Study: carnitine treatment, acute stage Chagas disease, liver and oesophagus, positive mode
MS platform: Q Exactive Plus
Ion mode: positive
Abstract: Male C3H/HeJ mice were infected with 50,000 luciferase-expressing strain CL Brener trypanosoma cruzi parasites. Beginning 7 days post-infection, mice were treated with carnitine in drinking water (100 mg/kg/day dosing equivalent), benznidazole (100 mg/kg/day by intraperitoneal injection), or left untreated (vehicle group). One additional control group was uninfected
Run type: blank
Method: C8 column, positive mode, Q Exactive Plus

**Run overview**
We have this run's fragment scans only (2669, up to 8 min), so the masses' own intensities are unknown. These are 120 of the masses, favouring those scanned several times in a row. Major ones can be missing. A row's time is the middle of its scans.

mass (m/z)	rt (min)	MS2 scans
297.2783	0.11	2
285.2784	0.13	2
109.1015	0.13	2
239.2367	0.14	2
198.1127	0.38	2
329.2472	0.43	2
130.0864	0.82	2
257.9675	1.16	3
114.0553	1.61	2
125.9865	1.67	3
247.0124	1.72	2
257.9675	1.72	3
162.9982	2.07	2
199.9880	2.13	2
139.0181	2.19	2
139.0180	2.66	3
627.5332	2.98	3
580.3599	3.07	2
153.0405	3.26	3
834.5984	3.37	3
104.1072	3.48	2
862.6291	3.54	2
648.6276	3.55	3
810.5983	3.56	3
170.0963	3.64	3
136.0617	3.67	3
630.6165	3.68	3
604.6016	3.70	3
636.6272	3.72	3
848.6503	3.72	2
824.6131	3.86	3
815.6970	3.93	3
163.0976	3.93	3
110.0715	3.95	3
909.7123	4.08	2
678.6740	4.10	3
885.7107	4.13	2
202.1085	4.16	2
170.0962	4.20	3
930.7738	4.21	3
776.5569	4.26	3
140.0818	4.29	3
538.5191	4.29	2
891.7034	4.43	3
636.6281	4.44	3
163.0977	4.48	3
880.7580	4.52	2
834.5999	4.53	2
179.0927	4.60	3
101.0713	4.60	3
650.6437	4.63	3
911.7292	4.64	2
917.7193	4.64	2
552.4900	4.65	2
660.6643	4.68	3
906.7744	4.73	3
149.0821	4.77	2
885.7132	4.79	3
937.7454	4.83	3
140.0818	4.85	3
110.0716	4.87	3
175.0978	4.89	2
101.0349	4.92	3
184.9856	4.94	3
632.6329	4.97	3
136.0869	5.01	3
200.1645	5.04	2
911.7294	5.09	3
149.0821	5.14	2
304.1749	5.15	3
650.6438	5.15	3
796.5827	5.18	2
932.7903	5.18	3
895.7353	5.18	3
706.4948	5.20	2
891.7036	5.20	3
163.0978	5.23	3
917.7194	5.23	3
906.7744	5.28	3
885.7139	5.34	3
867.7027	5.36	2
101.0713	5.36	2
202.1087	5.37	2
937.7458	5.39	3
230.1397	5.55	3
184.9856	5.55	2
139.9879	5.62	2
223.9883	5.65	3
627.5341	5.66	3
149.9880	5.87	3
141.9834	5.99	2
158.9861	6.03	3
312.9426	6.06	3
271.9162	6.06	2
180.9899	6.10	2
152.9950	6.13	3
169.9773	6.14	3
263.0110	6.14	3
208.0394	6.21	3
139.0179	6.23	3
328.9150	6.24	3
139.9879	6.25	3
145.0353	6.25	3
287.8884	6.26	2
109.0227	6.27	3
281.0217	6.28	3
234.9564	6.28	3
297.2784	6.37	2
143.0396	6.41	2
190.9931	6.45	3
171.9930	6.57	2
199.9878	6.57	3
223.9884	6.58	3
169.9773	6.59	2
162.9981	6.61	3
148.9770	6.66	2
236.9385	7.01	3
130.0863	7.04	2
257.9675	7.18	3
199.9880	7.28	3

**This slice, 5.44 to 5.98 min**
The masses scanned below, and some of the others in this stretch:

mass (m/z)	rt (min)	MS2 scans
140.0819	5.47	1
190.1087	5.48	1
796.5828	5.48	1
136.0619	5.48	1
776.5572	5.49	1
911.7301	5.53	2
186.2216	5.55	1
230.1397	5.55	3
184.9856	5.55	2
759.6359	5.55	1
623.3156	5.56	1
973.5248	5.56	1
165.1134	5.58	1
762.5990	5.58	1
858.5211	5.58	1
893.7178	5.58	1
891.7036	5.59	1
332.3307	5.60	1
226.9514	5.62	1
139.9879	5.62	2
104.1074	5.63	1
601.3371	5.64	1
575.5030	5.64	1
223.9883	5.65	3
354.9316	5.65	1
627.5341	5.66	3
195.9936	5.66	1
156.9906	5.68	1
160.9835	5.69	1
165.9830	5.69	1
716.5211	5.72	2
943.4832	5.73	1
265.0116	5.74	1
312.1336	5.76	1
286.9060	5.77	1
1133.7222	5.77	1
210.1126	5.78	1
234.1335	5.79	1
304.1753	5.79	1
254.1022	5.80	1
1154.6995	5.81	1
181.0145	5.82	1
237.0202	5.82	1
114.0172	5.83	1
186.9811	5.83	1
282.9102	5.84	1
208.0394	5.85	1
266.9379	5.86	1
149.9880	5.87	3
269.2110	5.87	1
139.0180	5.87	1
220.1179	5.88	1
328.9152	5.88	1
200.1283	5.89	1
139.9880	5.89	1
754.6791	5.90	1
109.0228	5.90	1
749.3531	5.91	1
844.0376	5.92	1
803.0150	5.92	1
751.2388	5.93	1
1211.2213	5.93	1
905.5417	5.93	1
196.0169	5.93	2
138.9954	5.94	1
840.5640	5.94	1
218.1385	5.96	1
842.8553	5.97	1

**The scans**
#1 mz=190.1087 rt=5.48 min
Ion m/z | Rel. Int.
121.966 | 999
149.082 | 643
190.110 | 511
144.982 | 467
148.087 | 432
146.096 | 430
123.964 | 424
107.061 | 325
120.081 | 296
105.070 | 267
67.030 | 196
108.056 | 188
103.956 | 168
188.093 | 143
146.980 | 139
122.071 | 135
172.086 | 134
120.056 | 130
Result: The ion is C9H12N5+.
Fragment ions: 67.030 C3H3N2+; 107.061 C6H7N2+; 108.056 C5H6N3+; 120.056 C6H6N3+; 122.071 C6H8N3+; 148.087 C8H10N3+; 149.082 C7H9N4+; 190.110 precursor

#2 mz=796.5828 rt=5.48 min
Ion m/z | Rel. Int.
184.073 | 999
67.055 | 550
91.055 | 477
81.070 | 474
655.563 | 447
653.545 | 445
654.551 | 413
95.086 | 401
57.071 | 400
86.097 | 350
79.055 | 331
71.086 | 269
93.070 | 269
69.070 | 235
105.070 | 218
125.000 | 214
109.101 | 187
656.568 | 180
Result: Tentative composition C45H83NO8P+. Likely class: Glycerophospholipids.
Fragment ions: 57.071 C4H9+; 67.055 C5H7+; 69.070 C5H9+; 71.086 C5H11+; 79.055 C6H7+; 81.070 C6H9+; 86.097 C5H12N+; 91.055 C7H7+; 93.070 C7H9+; 95.086 C7H11+; 105.070 C8H9+; 109.101 C8H13+; 125.000 C2H6O4P+; 184.073 C5H15NO4P+

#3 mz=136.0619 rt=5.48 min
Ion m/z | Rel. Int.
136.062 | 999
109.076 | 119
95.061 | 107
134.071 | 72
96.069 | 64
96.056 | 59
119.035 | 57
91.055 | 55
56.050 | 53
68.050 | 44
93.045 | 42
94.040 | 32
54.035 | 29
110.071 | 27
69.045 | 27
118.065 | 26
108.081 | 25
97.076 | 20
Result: The ion is C5H6N5+.

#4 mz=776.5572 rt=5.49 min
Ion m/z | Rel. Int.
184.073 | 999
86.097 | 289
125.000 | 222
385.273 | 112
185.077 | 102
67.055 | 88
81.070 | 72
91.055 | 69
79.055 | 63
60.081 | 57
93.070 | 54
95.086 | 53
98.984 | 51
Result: Tentative composition C45H79NO7P+. Likely class: Glycerophospholipids.
Fragment ions: 60.081 C3H10N+; 67.055 C5H7+; 79.055 C6H7+; 81.070 C6H9+; 86.097 C5H12N+; 91.055 C7H7+; 93.070 C7H9+; 95.086 C7H11+; 98.984 H4O4P+; 125.000 C2H6O4P+; 184.073 C5H15NO4P+

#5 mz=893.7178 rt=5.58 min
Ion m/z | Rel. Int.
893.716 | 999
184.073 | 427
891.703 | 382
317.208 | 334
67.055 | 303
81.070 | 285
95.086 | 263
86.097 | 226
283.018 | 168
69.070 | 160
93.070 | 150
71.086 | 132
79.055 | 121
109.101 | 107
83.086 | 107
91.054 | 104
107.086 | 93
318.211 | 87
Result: Low-mass fragments fit 109.101 C8H13+, 107.086 C8H11+, 95.086 C7H11+, 93.070 C7H9+, 91.054 C7H7+, 86.097 C5H12N+, 83.086 C6H11+, 81.070 C6H9+, 79.055 C6H7+, 71.086 C5H11+, 69.070 C5H9+, 67.055 C5H7+. Often a marker: 91.054 (benzyl or tropylium); isomers are possible.

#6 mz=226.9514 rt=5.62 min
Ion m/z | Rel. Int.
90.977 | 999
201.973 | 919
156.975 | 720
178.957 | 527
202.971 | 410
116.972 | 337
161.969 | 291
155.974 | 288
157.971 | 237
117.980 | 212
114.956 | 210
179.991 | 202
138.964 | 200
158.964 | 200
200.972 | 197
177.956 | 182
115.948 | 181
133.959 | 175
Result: Likely salt cluster ion.

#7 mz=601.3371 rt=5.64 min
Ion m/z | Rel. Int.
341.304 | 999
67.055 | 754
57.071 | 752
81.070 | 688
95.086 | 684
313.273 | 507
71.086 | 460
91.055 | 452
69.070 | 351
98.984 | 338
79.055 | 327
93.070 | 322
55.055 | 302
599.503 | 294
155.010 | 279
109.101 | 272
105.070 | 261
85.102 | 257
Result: Likely the lipid LPI 18:0 (C27H53O12P, [M+H]+).
Fragment ions: 55.055 C4H7+; 57.071 C4H9+; 67.055 C5H7+; 69.070 C5H9+; 71.086 C5H11+; 79.055 C6H7+; 81.070 C6H9+; 85.102 C6H13+; 91.055 C7H7+; 93.070 C7H9+; 95.086 C7H11+; 98.984 H4O4P+; 105.070 C8H9+; 109.101 C8H13+; 155.010 C3H8O5P+; 313.273 C19H37O3+; 341.304 C21H41O3+

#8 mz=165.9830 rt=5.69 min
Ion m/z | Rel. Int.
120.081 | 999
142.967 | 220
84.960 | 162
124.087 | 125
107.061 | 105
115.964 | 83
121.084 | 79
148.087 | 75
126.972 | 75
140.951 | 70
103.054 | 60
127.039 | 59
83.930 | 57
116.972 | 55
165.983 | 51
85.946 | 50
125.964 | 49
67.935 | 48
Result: Unassigned.

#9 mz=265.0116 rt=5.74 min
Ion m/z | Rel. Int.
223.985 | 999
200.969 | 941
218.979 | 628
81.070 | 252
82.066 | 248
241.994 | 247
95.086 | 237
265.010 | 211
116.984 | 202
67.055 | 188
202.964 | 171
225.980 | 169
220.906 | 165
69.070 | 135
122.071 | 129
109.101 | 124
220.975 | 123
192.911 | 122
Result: Low-mass fragments fit 82.066 C5H8N+, 81.070 C6H9+, 69.070 C5H9+, 67.055 C5H7+.

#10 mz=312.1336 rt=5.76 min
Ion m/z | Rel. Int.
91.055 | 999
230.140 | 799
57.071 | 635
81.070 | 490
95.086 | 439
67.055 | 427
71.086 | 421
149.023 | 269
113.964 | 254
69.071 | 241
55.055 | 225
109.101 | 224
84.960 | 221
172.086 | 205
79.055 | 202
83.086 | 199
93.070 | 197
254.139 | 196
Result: Tentative composition C17H18N3O3+. This spectrum alone may not be enough to confirm it.
Fragment ions: 55.055 C4H7+; 57.071 C4H9+; 67.055 C5H7+; 69.071 C5H9+; 71.086 C5H11+; 79.055 C6H7+; 81.070 C6H9+; 83.086 C6H11+; 91.055 C7H7+; 93.070 C7H9+; 95.086 C7H11+; 109.101 C8H13+; 149.023 C8H5O3+; 172.086 C10H10N3+

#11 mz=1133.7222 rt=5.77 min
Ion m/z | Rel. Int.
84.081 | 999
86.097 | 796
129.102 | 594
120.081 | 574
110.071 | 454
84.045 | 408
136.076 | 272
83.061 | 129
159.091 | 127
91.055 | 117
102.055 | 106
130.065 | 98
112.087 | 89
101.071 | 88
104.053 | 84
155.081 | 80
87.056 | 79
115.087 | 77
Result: Low-mass fragments fit 130.065 C9H8N+, 120.081 C8H10N+, 115.087 C5H11N2O+, 112.087 C5H10N3+, 110.071 C5H8N3+, 102.055 C4H8NO2+, 101.071 C4H9N2O+, 91.055 C7H7+, 87.056 C3H7N2O+, 86.097 C5H12N+, 84.081 C5H10N+, 84.045 C4H6NO+, 83.061 C4H7N2+. Often a marker: 120.081 (phenylalanine immonium), 110.071 (histidine immonium), 84.081 (lysine or pipecolate immonium); isomers are possible.

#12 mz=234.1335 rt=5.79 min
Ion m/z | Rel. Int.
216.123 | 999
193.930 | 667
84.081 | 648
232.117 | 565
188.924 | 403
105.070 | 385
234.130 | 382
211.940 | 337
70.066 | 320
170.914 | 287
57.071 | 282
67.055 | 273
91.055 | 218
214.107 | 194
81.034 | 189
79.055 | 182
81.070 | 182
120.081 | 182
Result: Tentative composition C10H20NO5+.
Ranked candidates for C10H19NO5 [M+H]+: OCC1OC(O)C(N2CCCC2)C(O)C1O (in silico): 0.11; something else: 0.89
Fragment ions: 57.071 C4H9+; 67.055 C5H7+; 70.066 C4H8N+; 79.055 C6H7+; 81.034 C5H5O+; 81.070 C6H9+; 84.081 C5H10N+; 91.055 C7H7+; 105.070 C8H9+; 120.081 C8H10N+; 216.123 C10H18NO4+

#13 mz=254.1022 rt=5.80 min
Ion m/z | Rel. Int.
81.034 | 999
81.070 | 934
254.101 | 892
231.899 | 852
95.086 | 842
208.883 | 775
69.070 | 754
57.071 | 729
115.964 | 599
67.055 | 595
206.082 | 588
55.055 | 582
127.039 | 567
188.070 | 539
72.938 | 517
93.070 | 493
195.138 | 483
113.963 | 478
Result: Low-mass fragments fit 95.086 C7H11+, 93.070 C7H9+, 81.070 C6H9+, 81.034 C5H5O+, 69.070 C5H9+, 67.055 C5H7+, 57.071 C4H9+, 55.055 C4H7+.

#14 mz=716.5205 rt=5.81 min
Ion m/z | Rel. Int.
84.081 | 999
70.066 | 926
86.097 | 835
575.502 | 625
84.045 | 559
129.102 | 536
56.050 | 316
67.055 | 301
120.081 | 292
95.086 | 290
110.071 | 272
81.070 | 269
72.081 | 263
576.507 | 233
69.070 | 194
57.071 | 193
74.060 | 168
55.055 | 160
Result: Tentative composition C39H75NO8P+.
Fragment ions: 55.055 C4H7+; 56.050 C3H6N+; 57.071 C4H9+; 67.055 C5H7+; 69.070 C5H9+; 70.066 C4H8N+; 72.081 C4H10N+; 74.060 C3H8NO+; 81.070 C6H9+; 84.045 C4H6NO+; 84.081 C5H10N+; 86.097 C5H12N+; 95.086 C7H11+; 120.081 C8H10N+; 575.502 C37H67O4+

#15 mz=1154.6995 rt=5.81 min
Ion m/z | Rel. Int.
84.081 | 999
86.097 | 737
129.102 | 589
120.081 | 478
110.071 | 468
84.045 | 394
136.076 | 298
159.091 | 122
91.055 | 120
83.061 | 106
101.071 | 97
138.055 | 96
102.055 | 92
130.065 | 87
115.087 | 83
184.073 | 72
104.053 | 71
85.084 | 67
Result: Low-mass fragments fit 130.065 C9H8N+, 120.081 C8H10N+, 115.087 C5H11N2O+, 110.071 C5H8N3+, 102.055 C4H8NO2+, 101.071 C4H9N2O+, 91.055 C7H7+, 86.097 C5H12N+, 84.081 C5H10N+, 84.045 C4H6NO+, 83.061 C4H7N2+. Often a marker: 120.081 (phenylalanine immonium), 110.071 (histidine immonium), 84.081 (lysine or pipecolate immonium); isomers are possible.

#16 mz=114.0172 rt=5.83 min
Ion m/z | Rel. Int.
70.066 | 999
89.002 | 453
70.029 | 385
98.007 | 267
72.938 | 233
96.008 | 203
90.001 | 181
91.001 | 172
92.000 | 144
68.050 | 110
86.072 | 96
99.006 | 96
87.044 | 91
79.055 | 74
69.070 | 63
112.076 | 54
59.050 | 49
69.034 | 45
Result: Mass differences fit H2O to 96.008. Low-mass fragments fit 96.008 C4H2NO2+, 70.029 C3H4NO+.

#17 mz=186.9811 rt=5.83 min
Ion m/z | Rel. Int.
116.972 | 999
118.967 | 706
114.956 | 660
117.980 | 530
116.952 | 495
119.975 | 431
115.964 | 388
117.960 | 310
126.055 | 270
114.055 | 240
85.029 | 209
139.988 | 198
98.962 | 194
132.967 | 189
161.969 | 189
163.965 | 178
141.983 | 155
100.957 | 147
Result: Likely inorganic or metal-containing ion.

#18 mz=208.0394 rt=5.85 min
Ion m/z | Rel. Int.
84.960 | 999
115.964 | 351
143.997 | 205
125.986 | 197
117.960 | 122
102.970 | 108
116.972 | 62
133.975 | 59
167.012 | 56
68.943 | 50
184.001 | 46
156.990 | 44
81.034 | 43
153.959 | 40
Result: Reads as calcium adduct ion (CaC7H10N3O2+). This scan alone may not settle the call.

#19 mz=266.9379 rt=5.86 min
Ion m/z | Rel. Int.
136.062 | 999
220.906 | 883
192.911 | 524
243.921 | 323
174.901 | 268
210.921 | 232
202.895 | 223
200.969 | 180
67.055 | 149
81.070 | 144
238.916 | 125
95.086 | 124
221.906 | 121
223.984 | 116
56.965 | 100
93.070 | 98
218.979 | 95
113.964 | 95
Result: Likely inorganic or metal-containing ion. This scan alone may not settle the call.

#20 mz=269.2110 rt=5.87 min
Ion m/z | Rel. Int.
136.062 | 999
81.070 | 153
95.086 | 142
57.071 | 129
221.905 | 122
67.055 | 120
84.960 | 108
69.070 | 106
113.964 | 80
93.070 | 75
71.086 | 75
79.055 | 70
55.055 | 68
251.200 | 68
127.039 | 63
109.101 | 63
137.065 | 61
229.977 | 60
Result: Tentative composition C16H29O3+. Much of the strong signal is not assigned to this ion.

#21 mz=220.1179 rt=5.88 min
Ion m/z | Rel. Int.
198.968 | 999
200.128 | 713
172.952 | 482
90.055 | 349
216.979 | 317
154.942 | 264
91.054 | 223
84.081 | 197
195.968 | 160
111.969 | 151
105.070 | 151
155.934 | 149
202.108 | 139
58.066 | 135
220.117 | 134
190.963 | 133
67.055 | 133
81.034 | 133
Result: Tentative composition C9H18NO5+. This spectrum alone may not be enough to confirm it. Much of the strong signal is not assigned to this ion.

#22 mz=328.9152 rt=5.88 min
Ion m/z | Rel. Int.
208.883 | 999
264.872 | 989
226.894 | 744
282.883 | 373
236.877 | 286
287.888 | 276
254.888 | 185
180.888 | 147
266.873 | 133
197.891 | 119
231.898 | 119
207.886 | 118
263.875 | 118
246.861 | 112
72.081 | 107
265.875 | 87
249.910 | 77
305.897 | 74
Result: Likely inorganic or metal-containing ion.

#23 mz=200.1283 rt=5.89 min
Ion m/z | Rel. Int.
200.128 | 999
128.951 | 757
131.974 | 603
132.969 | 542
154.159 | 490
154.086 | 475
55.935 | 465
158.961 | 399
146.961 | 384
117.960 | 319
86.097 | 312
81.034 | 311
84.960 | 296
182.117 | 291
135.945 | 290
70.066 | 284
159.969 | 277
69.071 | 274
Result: Tentative composition C10H18NO3+. This scan alone may not settle the call. Much of the strong signal is not assigned to this ion.

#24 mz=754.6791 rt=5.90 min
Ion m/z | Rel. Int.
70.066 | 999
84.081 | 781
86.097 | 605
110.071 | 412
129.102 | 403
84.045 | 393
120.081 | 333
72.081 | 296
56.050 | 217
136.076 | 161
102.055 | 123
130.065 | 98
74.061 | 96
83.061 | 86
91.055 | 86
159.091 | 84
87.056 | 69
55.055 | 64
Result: Low-mass fragments fit 159.091 C10H11N2+, 130.065 C9H8N+, 120.081 C8H10N+, 110.071 C5H8N3+, 102.055 C4H8NO2+, 91.055 C7H7+, 87.056 C3H7N2O+, 86.097 C5H12N+, 84.081 C5H10N+, 84.045 C4H6NO+, 83.061 C4H7N2+, 74.061 C3H8NO+, 72.081 C4H10N+, 70.066 C4H8N+, 56.050 C3H6N+, 55.055 C4H7+. Often a marker: 120.081 (phenylalanine immonium), 110.071 (histidine immonium), 86.097 (leucine or isoleucine immonium); isomers are possible.

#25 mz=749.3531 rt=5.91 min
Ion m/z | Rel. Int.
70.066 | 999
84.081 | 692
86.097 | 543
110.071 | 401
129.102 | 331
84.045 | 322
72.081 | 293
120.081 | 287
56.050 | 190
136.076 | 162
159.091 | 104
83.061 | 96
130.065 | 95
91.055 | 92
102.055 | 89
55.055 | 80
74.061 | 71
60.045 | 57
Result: Low-mass fragments fit 159.091 C10H11N2+, 130.065 C9H8N+, 120.081 C8H10N+, 110.071 C5H8N3+, 102.055 C4H8NO2+, 91.055 C7H7+, 86.097 C5H12N+, 84.081 C5H10N+, 84.045 C4H6NO+, 83.061 C4H7N2+, 74.061 C3H8NO+, 72.081 C4H10N+, 70.066 C4H8N+, 60.045 C2H6NO+, 56.050 C3H6N+, 55.055 C4H7+. Often a marker: 120.081 (phenylalanine immonium), 110.071 (histidine immonium), 84.081 (lysine or pipecolate immonium); isomers are possible.

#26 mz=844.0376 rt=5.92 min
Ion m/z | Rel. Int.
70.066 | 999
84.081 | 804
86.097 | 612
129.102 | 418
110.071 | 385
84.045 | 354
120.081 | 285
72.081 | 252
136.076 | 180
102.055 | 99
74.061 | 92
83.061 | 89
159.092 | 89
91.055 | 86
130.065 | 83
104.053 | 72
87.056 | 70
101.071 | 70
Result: Low-mass fragments fit 159.092 C10H11N2+, 130.065 C9H8N+, 120.081 C8H10N+, 110.071 C5H8N3+, 102.055 C4H8NO2+, 101.071 C4H9N2O+, 91.055 C7H7+, 87.056 C3H7N2O+, 86.097 C5H12N+, 84.081 C5H10N+, 84.045 C4H6NO+, 83.061 C4H7N2+, 74.061 C3H8NO+, 72.081 C4H10N+, 70.066 C4H8N+. Often a marker: 120.081 (phenylalanine immonium), 110.071 (histidine immonium), 86.097 (leucine or isoleucine immonium); isomers are possible.

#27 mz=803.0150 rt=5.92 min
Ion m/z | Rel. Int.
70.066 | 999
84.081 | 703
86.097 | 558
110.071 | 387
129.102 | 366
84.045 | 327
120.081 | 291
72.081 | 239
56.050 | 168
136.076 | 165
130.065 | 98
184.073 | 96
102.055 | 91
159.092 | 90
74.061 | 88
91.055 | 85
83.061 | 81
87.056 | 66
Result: Low-mass fragments fit 159.092 C10H11N2+, 130.065 C9H8N+, 120.081 C8H10N+, 110.071 C5H8N3+, 102.055 C4H8NO2+, 91.055 C7H7+, 87.056 C3H7N2O+, 86.097 C5H12N+, 84.081 C5H10N+, 84.045 C4H6NO+, 83.061 C4H7N2+, 74.061 C3H8NO+, 72.081 C4H10N+, 70.066 C4H8N+, 56.050 C3H6N+. Often a marker: 120.081 (phenylalanine immonium), 110.071 (histidine immonium), 84.081 (lysine or pipecolate immonium); isomers are possible.

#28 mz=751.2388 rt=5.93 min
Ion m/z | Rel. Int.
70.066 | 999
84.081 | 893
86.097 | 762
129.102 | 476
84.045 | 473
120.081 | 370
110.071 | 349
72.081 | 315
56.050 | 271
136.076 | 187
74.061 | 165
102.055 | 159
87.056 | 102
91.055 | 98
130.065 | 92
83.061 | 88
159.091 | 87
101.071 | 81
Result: Low-mass fragments fit 159.091 C10H11N2+, 130.065 C9H8N+, 120.081 C8H10N+, 110.071 C5H8N3+, 102.055 C4H8NO2+, 101.071 C4H9N2O+, 91.055 C7H7+, 87.056 C3H7N2O+, 86.097 C5H12N+, 84.081 C5H10N+, 84.045 C4H6NO+, 83.061 C4H7N2+, 74.061 C3H8NO+, 72.081 C4H10N+, 70.066 C4H8N+, 56.050 C3H6N+. Often a marker: 120.081 (phenylalanine immonium), 110.071 (histidine immonium), 86.097 (leucine or isoleucine immonium); isomers are possible.

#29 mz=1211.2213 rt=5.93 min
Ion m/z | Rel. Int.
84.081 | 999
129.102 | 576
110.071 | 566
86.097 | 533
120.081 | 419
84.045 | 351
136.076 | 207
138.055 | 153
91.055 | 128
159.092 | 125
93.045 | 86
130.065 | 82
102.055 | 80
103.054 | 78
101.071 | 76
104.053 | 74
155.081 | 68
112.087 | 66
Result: Low-mass fragments fit 159.092 C10H11N2+, 130.065 C9H8N+, 120.081 C8H10N+, 112.087 C5H10N3+, 110.071 C5H8N3+, 103.054 C8H7+, 102.055 C4H8NO2+, 101.071 C4H9N2O+, 93.045 C5H5N2+, 91.055 C7H7+, 86.097 C5H12N+, 84.081 C5H10N+, 84.045 C4H6NO+. Often a marker: 120.081 (phenylalanine immonium), 110.071 (histidine immonium), 86.097 (leucine or isoleucine immonium); isomers are possible.

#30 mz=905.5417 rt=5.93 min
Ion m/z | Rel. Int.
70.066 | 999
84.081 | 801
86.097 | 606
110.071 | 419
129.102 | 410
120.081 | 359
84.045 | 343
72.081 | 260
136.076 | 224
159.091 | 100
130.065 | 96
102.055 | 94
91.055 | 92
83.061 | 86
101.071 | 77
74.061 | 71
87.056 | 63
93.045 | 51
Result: Low-mass fragments fit 159.091 C10H11N2+, 130.065 C9H8N+, 120.081 C8H10N+, 110.071 C5H8N3+, 102.055 C4H8NO2+, 101.071 C4H9N2O+, 93.045 C5H5N2+, 91.055 C7H7+, 87.056 C3H7N2O+, 86.097 C5H12N+, 84.081 C5H10N+, 84.045 C4H6NO+, 83.061 C4H7N2+, 74.061 C3H8NO+, 72.081 C4H10N+, 70.066 C4H8N+. Often a marker: 120.081 (phenylalanine immonium), 110.071 (histidine immonium), 86.097 (leucine or isoleucine immonium); isomers are possible.

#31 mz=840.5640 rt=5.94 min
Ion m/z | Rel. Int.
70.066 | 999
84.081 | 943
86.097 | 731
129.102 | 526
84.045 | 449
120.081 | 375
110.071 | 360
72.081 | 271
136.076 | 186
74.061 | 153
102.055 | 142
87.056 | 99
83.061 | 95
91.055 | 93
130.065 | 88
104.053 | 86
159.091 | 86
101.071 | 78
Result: Low-mass fragments fit 159.091 C10H11N2+, 130.065 C9H8N+, 120.081 C8H10N+, 110.071 C5H8N3+, 102.055 C4H8NO2+, 101.071 C4H9N2O+, 91.055 C7H7+, 87.056 C3H7N2O+, 86.097 C5H12N+, 84.081 C5H10N+, 84.045 C4H6NO+, 83.061 C4H7N2+, 74.061 C3H8NO+, 72.081 C4H10N+, 70.066 C4H8N+. Often a marker: 120.081 (phenylalanine immonium), 110.071 (histidine immonium), 86.097 (leucine or isoleucine immonium); isomers are possible.

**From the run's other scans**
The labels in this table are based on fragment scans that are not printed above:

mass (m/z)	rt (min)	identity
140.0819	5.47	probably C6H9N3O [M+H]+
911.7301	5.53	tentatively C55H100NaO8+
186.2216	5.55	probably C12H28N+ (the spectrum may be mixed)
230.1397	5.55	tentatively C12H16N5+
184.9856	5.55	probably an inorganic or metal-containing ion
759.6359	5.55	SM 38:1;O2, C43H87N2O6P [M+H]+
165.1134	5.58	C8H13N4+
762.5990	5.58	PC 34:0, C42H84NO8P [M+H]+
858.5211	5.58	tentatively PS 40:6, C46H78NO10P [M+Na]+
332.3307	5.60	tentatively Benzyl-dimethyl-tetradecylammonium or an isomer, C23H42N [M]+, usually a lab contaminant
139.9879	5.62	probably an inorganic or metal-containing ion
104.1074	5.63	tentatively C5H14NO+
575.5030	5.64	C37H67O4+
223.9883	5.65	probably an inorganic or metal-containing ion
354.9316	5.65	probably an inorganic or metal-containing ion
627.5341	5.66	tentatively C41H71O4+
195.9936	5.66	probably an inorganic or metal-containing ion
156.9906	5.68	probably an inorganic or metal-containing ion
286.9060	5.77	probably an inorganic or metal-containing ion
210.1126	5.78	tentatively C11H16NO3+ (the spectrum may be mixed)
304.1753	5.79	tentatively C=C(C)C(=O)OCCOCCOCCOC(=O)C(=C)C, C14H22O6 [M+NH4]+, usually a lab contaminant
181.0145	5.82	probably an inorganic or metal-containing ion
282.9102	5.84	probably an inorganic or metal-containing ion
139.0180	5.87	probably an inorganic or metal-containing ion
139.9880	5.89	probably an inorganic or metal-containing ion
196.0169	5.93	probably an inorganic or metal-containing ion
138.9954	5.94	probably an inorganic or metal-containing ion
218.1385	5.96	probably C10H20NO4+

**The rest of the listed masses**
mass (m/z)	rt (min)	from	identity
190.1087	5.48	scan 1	C9H12N5+
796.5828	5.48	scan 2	tentatively C45H83NO8P+
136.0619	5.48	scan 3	probably C5H6N5+
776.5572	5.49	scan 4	tentatively C45H79NO7P+
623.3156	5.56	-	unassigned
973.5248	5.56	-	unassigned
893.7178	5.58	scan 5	unassigned
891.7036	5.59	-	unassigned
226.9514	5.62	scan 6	probably a salt cluster ion
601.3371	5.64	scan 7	likely LPI 18:0, C27H53O12P [M+H]+
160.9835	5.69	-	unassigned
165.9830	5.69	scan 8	unassigned
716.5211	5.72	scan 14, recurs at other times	tentatively C39H75NO8P+ (perhaps background, or a peak's tail)
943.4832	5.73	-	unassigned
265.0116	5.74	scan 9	unassigned
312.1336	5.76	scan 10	tentatively C17H18N3O3+
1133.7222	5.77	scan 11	unassigned
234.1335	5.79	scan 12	tentatively C10H20NO5+
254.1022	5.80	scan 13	unassigned
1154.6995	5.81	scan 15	unassigned
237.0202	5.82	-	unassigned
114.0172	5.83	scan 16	unassigned
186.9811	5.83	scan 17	probably an inorganic or metal-containing ion
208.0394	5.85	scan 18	probably a calcium adduct ion
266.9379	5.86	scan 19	probably an inorganic or metal-containing ion
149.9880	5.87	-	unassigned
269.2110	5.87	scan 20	tentatively C16H29O3+ (the spectrum may be mixed)
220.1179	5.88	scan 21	tentatively C9H18NO5+ (the spectrum may be mixed)
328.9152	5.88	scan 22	probably an inorganic or metal-containing ion
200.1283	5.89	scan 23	tentatively C10H18NO3+ (the spectrum may be mixed)
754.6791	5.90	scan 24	unassigned
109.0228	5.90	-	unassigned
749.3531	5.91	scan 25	unassigned
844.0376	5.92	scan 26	unassigned
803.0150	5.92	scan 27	unassigned
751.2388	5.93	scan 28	unassigned
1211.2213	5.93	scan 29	unassigned
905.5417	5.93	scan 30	unassigned
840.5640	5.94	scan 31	unassigned
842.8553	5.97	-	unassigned